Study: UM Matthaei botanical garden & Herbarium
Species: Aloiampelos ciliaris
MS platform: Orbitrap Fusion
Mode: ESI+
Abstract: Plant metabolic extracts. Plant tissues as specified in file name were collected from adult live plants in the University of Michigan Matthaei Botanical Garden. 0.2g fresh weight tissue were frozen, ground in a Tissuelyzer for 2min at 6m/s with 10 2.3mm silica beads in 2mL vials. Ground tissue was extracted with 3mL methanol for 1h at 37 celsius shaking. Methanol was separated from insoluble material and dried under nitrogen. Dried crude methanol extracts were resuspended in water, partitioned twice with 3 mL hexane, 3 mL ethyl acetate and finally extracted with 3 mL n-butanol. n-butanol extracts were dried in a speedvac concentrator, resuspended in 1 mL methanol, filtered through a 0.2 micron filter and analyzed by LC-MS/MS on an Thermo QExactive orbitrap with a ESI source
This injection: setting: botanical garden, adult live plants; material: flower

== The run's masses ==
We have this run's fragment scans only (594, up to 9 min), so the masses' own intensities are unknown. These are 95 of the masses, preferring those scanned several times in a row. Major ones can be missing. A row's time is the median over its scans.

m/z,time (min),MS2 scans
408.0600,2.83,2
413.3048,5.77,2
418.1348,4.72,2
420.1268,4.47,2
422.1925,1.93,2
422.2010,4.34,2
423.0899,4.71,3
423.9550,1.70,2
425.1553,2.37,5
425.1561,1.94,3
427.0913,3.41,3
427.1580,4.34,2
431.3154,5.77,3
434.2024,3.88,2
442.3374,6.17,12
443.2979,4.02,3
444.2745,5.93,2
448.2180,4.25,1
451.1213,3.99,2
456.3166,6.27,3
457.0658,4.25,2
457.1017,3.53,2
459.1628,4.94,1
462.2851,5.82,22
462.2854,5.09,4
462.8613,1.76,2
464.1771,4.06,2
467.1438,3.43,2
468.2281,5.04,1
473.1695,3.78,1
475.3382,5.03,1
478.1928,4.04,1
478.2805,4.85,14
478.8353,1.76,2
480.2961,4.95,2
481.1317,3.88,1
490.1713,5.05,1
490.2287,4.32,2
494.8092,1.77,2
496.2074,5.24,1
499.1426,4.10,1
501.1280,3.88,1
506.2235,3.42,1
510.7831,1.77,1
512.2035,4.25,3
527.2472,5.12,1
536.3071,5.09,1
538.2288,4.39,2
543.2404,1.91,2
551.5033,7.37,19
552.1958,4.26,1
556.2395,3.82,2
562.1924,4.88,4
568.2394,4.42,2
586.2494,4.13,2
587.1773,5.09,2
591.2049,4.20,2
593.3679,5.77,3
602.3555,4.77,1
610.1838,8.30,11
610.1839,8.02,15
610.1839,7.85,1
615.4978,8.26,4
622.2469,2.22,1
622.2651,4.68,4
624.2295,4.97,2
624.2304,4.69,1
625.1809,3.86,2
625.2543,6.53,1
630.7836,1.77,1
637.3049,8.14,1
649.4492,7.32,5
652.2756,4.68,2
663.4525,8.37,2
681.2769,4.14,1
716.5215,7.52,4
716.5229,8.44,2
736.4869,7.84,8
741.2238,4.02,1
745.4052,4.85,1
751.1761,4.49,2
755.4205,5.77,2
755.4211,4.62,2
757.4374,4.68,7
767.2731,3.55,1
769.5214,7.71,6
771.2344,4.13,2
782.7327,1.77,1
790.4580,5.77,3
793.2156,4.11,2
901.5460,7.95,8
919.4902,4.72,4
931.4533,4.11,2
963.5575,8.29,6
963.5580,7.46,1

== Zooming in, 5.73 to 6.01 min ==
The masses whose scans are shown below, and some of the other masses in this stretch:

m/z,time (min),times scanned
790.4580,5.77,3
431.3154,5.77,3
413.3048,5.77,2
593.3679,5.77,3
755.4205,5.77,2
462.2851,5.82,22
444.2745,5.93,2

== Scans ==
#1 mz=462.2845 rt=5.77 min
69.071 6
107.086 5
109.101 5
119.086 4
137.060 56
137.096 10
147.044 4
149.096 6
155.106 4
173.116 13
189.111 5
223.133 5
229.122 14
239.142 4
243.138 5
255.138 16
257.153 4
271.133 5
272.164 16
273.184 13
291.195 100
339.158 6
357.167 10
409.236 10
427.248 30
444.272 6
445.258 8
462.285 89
Composition C26H40NO6+; not identified further. Estimated probability 0.93.
Peak formulas, by exact mass:
  69.071 C5H9+
  107.086 C8H11+
  109.101 C8H13+
  137.060 C8H9O2+
  137.096 C9H13O+
  147.044 C9H7O2+
  149.096 C10H13O+
  173.116 C9H17O3+
  223.133 C13H19O3+
  229.122 C15H17O2+
  239.142 C17H19O+
  243.138 C16H19O2+
  255.138 C17H19O2+
  257.153 C17H21O2+
  271.133 C17H19O3+ loss of C9H21NO3
  272.164 C17H22NO2+ loss of C9H18O4
  291.195 C18H27O3+ loss of C8H13NO3
  427.248 C26H35O5+ loss of H2O + NH3
  445.258 C26H37O6+ loss of NH3
  462.285 C26H40NO6+ precursor

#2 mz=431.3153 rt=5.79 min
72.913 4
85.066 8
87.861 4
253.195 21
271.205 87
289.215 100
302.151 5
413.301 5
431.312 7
C27H43O4+; most likely C27H42O4 as [M+H]+. No structure assigned. Estimated probability 0.89.
Ranked candidates for C27H42O4 [M+H]+:
  1beta-Hydroxycrabbogenin, C=C1CCC2(OC1)OC1CC3C4CCC5CC(O)CC(O)C5(C)C4CCC3(C)C1C2C 0.10
  CC1C2C(CC3C4CCC5CC(O)CCC5(C)C4C=CC32C)OC12CCC(C)(O)CO2 0.03
  not listed 0.87
Peak formulas, by exact mass:
  85.066 C5H9O+
  253.195 C19H25+ loss of C8H18O4
  271.205 C19H27O+ loss of C8H16O3
  289.215 C19H29O2+ loss of C8H14O2
  431.312 C27H43O4+ precursor

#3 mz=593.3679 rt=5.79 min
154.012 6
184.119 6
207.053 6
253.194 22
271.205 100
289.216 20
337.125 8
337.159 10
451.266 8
C33H53O9+; most likely C33H52O9 as [M+H]+. No structure assigned. Estimated probability 0.96.
Peak formulas, by exact mass:
  253.194 C19H25+
  271.205 C19H27O+
  289.216 C19H29O2+

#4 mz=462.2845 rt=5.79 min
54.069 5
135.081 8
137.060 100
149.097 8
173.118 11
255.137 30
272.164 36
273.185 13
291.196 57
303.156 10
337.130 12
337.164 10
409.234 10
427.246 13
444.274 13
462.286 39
Composition C26H40NO6+; not identified further. Estimated probability 0.98.
Peak formulas, by exact mass:
  135.081 C9H11O+
  137.060 C8H9O2+
  255.137 C17H19O2+
  272.164 C17H22NO2+ loss of C9H18O4
  273.185 C18H25O2+ loss of C8H15NO4
  291.196 C18H27O3+ loss of C8H13NO3
  337.164 C18H25O6+ loss of C8H15N
  444.274 C26H38NO5+ loss of H2O
  462.286 C26H40NO6+ precursor

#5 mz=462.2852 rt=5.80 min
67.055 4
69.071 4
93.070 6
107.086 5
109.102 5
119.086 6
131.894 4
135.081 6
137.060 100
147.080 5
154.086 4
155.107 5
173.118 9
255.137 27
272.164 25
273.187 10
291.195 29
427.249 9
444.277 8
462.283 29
Composition C26H40NO6+; not identified further. Estimated probability 0.98.
Peak formulas, by exact mass:
  93.070 C7H9+
  107.086 C8H11+
  109.102 C8H13+
  119.086 C9H11+
  135.081 C9H11O+
  137.060 C8H9O2+
  147.080 C10H11O+
  154.086 C8H12NO2+
  155.107 C9H15O2+
  173.118 C9H17O3+
  255.137 C17H19O2+
  272.164 C17H22NO2+ loss of C9H18O4
  291.195 C18H27O3+ loss of C8H13NO3
  427.249 C26H35O5+ loss of H2O + NH3
  444.277 C26H38NO5+ loss of H2O
  462.283 C26H40NO6+ precursor

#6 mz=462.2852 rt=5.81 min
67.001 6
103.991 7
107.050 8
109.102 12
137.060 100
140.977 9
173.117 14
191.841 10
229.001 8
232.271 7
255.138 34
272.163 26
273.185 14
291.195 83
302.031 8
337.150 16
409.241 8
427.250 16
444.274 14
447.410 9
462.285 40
Composition C26H40NO6+; not identified further. Estimated probability 0.98.
Peak formulas, by exact mass:
  107.050 C7H7O+
  109.102 C8H13+
  137.060 C8H9O2+
  173.117 C9H17O3+
  255.138 C17H19O2+
  272.163 C17H22NO2+ loss of C9H18O4
  273.185 C18H25O2+ loss of C8H15NO4
  291.195 C18H27O3+ loss of C8H13NO3
  427.250 C26H35O5+ loss of H2O + NH3
  444.274 C26H38NO5+ loss of H2O
  462.285 C26H40NO6+ precursor

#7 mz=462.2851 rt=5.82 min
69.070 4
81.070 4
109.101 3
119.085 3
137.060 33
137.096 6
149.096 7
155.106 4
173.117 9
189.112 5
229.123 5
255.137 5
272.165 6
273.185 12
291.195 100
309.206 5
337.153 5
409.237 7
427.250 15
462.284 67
Composition C26H40NO6+; not identified further. Estimated probability 0.93.
Peak formulas, by exact mass:
  81.070 C6H9+
  137.060 C8H9O2+
  137.096 C9H13O+
  149.096 C10H13O+
  173.117 C9H17O3+
  189.112 C9H17O4+
  229.123 C15H17O2+
  272.165 C17H22NO2+ loss of C9H18O4
  273.185 C18H25O2+ loss of C8H15NO4
  291.195 C18H27O3+ loss of C8H13NO3
  309.206 C18H29O4+ loss of C8H11NO2
  409.237 C26H33O4+ loss of 2 H2O + NH3
  427.250 C26H35O5+ loss of H2O + NH3
  462.284 C26H40NO6+ precursor

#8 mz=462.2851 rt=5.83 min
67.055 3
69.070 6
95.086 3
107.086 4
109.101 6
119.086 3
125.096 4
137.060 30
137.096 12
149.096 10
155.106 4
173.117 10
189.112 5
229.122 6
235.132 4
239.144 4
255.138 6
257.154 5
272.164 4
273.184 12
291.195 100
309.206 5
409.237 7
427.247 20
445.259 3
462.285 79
Composition C26H40NO6+; not identified further. Estimated probability 0.93.
Peak formulas, by exact mass:
  69.070 C5H9+
  107.086 C8H11+
  109.101 C8H13+
  125.096 C8H13O+
  137.060 C8H9O2+
  137.096 C9H13O+
  149.096 C10H13O+
  155.106 C9H15O2+
  173.117 C9H17O3+
  189.112 C9H17O4+
  229.122 C15H17O2+
  255.138 C17H19O2+
  257.154 C17H21O2+
  273.184 C18H25O2+ loss of C8H15NO4
  291.195 C18H27O3+ loss of C8H13NO3
  309.206 C18H29O4+ loss of C8H11NO2
  409.237 C26H33O4+ loss of 2 H2O + NH3
  427.247 C26H35O5+ loss of H2O + NH3
  462.285 C26H40NO6+ precursor

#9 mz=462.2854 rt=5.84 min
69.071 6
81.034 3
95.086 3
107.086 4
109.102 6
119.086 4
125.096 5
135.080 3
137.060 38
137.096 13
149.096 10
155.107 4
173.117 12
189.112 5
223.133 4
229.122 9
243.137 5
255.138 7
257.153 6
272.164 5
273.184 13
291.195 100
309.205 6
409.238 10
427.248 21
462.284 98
Composition C26H40NO6+; not identified further. Estimated probability 0.93.
Peak formulas, by exact mass:
  69.071 C5H9+
  107.086 C8H11+
  109.102 C8H13+
  125.096 C8H13O+
  137.060 C8H9O2+
  137.096 C9H13O+
  149.096 C10H13O+
  173.117 C9H17O3+
  189.112 C9H17O4+
  229.122 C15H17O2+
  255.138 C17H19O2+
  257.153 C17H21O2+
  272.164 C17H22NO2+ loss of C9H18O4
  273.184 C18H25O2+ loss of C8H15NO4
  291.195 C18H27O3+ loss of C8H13NO3
  309.205 C18H29O4+ loss of C8H11NO2
  409.238 C26H33O4+ loss of 2 H2O + NH3
  427.248 C26H35O5+ loss of H2O + NH3
  462.284 C26H40NO6+ precursor

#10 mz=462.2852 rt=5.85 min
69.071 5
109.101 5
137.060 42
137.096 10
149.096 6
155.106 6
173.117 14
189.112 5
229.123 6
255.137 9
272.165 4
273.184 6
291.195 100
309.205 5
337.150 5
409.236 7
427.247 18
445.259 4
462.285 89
Composition C26H40NO6+; not identified further. Estimated probability 0.93.
Peak formulas, by exact mass:
  69.071 C5H9+
  109.101 C8H13+
  137.060 C8H9O2+
  137.096 C9H13O+
  149.096 C10H13O+
  155.106 C9H15O2+
  173.117 C9H17O3+
  189.112 C9H17O4+
  229.123 C15H17O2+
  255.137 C17H19O2+
  273.184 C18H25O2+ loss of C8H15NO4
  291.195 C18H27O3+ loss of C8H13NO3
  309.205 C18H29O4+ loss of C8H11NO2
  409.236 C26H33O4+ loss of 2 H2O + NH3
  427.247 C26H35O5+ loss of H2O + NH3
  462.285 C26H40NO6+ precursor

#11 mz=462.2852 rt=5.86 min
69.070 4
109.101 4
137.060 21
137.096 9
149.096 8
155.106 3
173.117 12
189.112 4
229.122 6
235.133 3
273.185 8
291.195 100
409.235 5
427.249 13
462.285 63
Composition C26H40NO6+; not identified further. Estimated probability 0.93.
Peak formulas, by exact mass:
  69.070 C5H9+
  137.060 C8H9O2+
  137.096 C9H13O+
  149.096 C10H13O+
  173.117 C9H17O3+
  229.122 C15H17O2+
  273.185 C18H25O2+ loss of C8H15NO4
  291.195 C18H27O3+ loss of C8H13NO3
  427.249 C26H35O5+ loss of H2O + NH3
  462.285 C26H40NO6+ precursor

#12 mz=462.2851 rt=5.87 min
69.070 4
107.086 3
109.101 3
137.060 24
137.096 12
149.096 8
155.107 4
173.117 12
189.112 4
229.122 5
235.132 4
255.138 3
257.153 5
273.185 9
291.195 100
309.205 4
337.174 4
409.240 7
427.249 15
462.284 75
Composition C26H40NO6+; not identified further. Estimated probability 0.93.
Peak formulas, by exact mass:
  69.070 C5H9+
  137.060 C8H9O2+
  137.096 C9H13O+
  149.096 C10H13O+
  155.107 C9H15O2+
  173.117 C9H17O3+
  229.122 C15H17O2+
  257.153 C17H21O2+
  273.185 C18H25O2+ loss of C8H15NO4
  291.195 C18H27O3+ loss of C8H13NO3
  427.249 C26H35O5+ loss of H2O + NH3
  462.284 C26H40NO6+ precursor

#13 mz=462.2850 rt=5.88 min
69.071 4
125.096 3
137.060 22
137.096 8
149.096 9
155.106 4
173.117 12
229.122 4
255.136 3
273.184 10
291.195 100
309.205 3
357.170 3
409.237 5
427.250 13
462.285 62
Composition C26H40NO6+; not identified further. Estimated probability 0.93.
Peak formulas, by exact mass:
  69.071 C5H9+
  137.060 C8H9O2+
  137.096 C9H13O+
  149.096 C10H13O+
  155.106 C9H15O2+
  173.117 C9H17O3+
  273.184 C18H25O2+ loss of C8H15NO4
  291.195 C18H27O3+ loss of C8H13NO3
  409.237 C26H33O4+ loss of 2 H2O + NH3
  427.250 C26H35O5+ loss of H2O + NH3
  462.285 C26H40NO6+ precursor

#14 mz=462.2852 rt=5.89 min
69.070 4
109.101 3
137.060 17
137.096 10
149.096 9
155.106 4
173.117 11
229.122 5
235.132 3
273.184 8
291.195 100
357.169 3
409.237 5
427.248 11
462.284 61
Composition C26H40NO6+; not identified further. Estimated probability 0.93.
Peak formulas, by exact mass:
  69.070 C5H9+
  137.060 C8H9O2+
  137.096 C9H13O+
  149.096 C10H13O+
  173.117 C9H17O3+
  229.122 C15H17O2+
  273.184 C18H25O2+ loss of C8H15NO4
  291.195 C18H27O3+ loss of C8H13NO3
  409.237 C26H33O4+ loss of 2 H2O + NH3
  427.248 C26H35O5+ loss of H2O + NH3
  462.284 C26H40NO6+ precursor

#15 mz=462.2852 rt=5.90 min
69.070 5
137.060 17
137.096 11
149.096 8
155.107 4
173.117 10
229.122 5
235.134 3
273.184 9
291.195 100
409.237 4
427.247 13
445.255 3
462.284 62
Composition C26H40NO6+; not identified further. Estimated probability 0.93.
Peak formulas, by exact mass:
  69.070 C5H9+
  137.060 C8H9O2+
  137.096 C9H13O+
  149.096 C10H13O+
  155.107 C9H15O2+
  173.117 C9H17O3+
  229.122 C15H17O2+
  273.184 C18H25O2+ loss of C8H15NO4
  291.195 C18H27O3+ loss of C8H13NO3
  409.237 C26H33O4+ loss of 2 H2O + NH3
  427.247 C26H35O5+ loss of H2O + NH3
  462.284 C26H40NO6+ precursor

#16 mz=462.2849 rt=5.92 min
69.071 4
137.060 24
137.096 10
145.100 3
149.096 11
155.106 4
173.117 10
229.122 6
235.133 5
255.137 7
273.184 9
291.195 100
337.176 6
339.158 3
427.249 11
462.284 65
Composition C26H40NO6+; not identified further. Estimated probability 0.93.
Peak formulas, by exact mass:
  69.071 C5H9+
  137.060 C8H9O2+
  137.096 C9H13O+
  149.096 C10H13O+
  173.117 C9H17O3+
  229.122 C15H17O2+
  235.133 C14H19O3+
  255.137 C17H19O2+
  273.184 C18H25O2+ loss of C8H15NO4
  291.195 C18H27O3+ loss of C8H13NO3
  427.249 C26H35O5+ loss of H2O + NH3
  462.284 C26H40NO6+ precursor

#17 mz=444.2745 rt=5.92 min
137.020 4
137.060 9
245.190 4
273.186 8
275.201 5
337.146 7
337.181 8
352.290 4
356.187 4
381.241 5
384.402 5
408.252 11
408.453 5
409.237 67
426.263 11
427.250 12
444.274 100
Tentative composition C26H38NO5+. Estimated probability 0.89.
Peak formulas, by exact mass:
  137.060 C8H9O2+
  245.190 C17H25O+ loss of C9H13NO4
  273.186 C18H25O2+ loss of C8H13NO3
  275.201 C18H27O2+ loss of C8H11NO3
  356.187 C21H26NO4+ loss of C5H12O
  408.252 C26H34NO3+ loss of 2 H2O
  409.237 C26H33O4+ loss of H2O + NH3
  426.263 C26H36NO4+ loss of H2O
  427.250 C26H35O5+ loss of NH3
  444.274 C26H38NO5+ precursor

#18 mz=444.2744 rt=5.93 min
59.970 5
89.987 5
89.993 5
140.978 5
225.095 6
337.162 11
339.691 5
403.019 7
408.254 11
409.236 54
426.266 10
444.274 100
Tentative composition C26H38NO5+. Estimated probability 0.71.
Ranked candidates:
  CC1(C)OC(=O)C=CC2(C)C1CC(O)C1(C)C2CCC2(C)C(c3ccoc3)CC(=O)C21 as [M+NH4]+ 0.09
  CC1=CC2CC(C)CCC2C(C)(C(=O)c2c(O)[nH]c(CO)c2O)C1C=CC=CCC(C)O as [M+H]+ 0.03
  not listed 0.88
Peak formulas, by exact mass:
  408.254 C26H34NO3+ loss of 2 H2O
  409.236 C26H33O4+ loss of H2O + NH3
  426.266 C26H36NO4+ loss of H2O
  444.274 C26H38NO5+ precursor

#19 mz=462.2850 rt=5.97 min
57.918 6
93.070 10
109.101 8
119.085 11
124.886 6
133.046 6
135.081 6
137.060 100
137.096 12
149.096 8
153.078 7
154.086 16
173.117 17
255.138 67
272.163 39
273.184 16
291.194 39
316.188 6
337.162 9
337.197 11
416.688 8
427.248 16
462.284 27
Composition C26H40NO6+; not identified further. Estimated probability 0.98.
Peak formulas, by exact mass:
  93.070 C7H9+
  109.101 C8H13+
  119.085 C9H11+
  135.081 C9H11O+
  137.060 C8H9O2+
  137.096 C9H13O+
  149.096 C10H13O+
  154.086 C8H12NO2+
  173.117 C9H17O3+
  255.138 C17H19O2+
  273.184 C18H25O2+ loss of C8H15NO4
  427.248 C26H35O5+ loss of H2O + NH3
  462.284 C26H40NO6+ precursor

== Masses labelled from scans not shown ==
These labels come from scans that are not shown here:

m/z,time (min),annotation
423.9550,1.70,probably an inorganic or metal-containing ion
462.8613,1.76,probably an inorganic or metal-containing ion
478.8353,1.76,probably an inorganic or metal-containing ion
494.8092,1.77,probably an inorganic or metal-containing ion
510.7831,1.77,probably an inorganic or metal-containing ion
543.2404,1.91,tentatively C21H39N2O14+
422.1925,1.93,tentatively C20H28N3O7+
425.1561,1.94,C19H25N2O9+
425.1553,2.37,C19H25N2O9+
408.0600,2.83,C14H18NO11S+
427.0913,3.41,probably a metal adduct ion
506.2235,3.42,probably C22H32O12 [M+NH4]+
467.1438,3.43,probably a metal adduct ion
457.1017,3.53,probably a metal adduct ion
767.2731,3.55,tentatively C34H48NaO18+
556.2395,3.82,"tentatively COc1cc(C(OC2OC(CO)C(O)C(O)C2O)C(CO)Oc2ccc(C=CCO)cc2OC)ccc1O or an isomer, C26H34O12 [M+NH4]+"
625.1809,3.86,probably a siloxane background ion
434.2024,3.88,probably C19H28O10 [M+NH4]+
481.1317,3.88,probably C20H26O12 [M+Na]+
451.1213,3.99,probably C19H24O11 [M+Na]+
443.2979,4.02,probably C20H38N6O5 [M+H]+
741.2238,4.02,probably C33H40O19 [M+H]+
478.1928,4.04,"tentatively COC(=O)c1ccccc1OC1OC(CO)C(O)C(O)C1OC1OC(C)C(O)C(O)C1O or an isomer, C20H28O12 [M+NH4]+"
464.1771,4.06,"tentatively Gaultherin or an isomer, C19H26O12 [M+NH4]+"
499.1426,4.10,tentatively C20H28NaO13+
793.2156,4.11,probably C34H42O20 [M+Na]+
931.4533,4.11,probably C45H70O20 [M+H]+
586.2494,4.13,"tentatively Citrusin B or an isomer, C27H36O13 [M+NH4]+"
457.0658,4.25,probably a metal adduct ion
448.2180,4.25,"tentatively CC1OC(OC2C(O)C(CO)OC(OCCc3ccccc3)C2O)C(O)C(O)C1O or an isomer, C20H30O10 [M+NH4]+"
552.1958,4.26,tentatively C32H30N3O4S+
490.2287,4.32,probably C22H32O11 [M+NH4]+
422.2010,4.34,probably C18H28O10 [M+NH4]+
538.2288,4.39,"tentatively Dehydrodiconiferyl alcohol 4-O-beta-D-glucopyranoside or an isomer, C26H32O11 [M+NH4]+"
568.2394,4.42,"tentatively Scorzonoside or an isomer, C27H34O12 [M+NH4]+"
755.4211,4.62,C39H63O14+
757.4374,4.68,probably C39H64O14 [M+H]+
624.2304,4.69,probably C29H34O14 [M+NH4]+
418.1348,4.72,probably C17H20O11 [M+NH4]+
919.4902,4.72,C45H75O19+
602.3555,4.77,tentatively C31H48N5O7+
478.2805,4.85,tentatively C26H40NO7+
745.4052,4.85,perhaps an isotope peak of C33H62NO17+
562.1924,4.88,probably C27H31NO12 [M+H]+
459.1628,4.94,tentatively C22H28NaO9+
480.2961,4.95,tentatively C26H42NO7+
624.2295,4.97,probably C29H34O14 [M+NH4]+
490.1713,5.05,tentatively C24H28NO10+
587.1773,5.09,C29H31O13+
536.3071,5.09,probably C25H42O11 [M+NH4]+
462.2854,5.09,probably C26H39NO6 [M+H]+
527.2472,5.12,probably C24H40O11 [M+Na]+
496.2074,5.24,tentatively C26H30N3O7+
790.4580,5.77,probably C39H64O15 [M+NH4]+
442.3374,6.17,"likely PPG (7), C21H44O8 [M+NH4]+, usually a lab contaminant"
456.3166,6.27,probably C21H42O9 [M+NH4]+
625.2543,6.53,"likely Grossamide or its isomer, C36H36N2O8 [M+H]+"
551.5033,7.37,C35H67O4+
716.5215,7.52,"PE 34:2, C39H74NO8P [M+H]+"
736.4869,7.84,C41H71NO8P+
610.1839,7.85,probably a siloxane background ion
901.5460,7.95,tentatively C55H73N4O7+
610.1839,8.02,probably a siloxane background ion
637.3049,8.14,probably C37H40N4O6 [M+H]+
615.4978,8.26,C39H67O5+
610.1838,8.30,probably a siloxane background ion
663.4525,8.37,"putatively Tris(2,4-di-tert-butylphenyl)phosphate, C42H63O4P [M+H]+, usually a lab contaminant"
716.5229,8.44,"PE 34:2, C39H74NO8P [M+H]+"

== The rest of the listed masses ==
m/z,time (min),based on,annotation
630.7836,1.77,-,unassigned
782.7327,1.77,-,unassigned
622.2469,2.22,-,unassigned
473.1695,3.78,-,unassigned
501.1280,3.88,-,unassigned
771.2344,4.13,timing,probably [M+H]+ of the molecule that gives 793.2156 (C34H42O20)
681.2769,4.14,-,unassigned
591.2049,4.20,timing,probably [M+Na]+ of the molecule that gives 586.2494 (tentatively Citrusin B or an isomer)
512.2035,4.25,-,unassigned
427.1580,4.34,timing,probably [M+Na]+ of the molecule that gives 422.2010 (C18H28O10)
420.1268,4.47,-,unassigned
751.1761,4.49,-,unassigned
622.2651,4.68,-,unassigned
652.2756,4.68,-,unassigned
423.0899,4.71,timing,probably [M+Na]+ of the molecule that gives 418.1348 (C17H20O11)
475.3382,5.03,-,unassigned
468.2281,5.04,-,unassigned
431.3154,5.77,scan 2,probably C27H42O4 [M+H]+
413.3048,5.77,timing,probably [M+H-H2O]+ of the molecule that gives 431.3154 (C27H42O4)
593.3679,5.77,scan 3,probably C33H52O9 [M+H]+
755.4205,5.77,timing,probably [M+H-H2O]+ of the molecule that gives 790.4580 (C39H64O15)
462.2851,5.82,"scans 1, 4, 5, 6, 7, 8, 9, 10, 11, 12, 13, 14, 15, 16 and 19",C26H40NO6+
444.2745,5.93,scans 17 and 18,tentatively C26H38NO5+
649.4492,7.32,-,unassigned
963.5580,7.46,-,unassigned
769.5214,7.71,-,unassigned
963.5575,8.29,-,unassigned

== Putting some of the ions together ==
- At 4.11 min, 2 masses probably come from one molecule, C34H42O20: 793.2156 [M+Na]+ and 771.2344 [M+H]+.
- At 4.13 min, 2 masses probably come from one molecule, tentatively Citrusin B or an isomer (C27H36O13): 586.2494 [M+NH4]+ and 591.2049 [M+Na]+.
- At 4.34 min, 2 masses probably come from one molecule, C18H28O10: 422.2010 [M+NH4]+ and 427.1580 [M+Na]+.
- At 4.72 min, 2 masses probably come from one molecule, C17H20O11: 418.1348 [M+NH4]+ and 423.0899 [M+Na]+.
- At 5.77 min, 2 masses probably come from one molecule, C39H64O15: 790.4580 [M+NH4]+ and 755.4205 [M+H-H2O]+.
- At 5.77 min, 2 masses probably come from one molecule, C27H42O4: 431.3154 [M+H]+ and 413.3048 [M+H-H2O]+.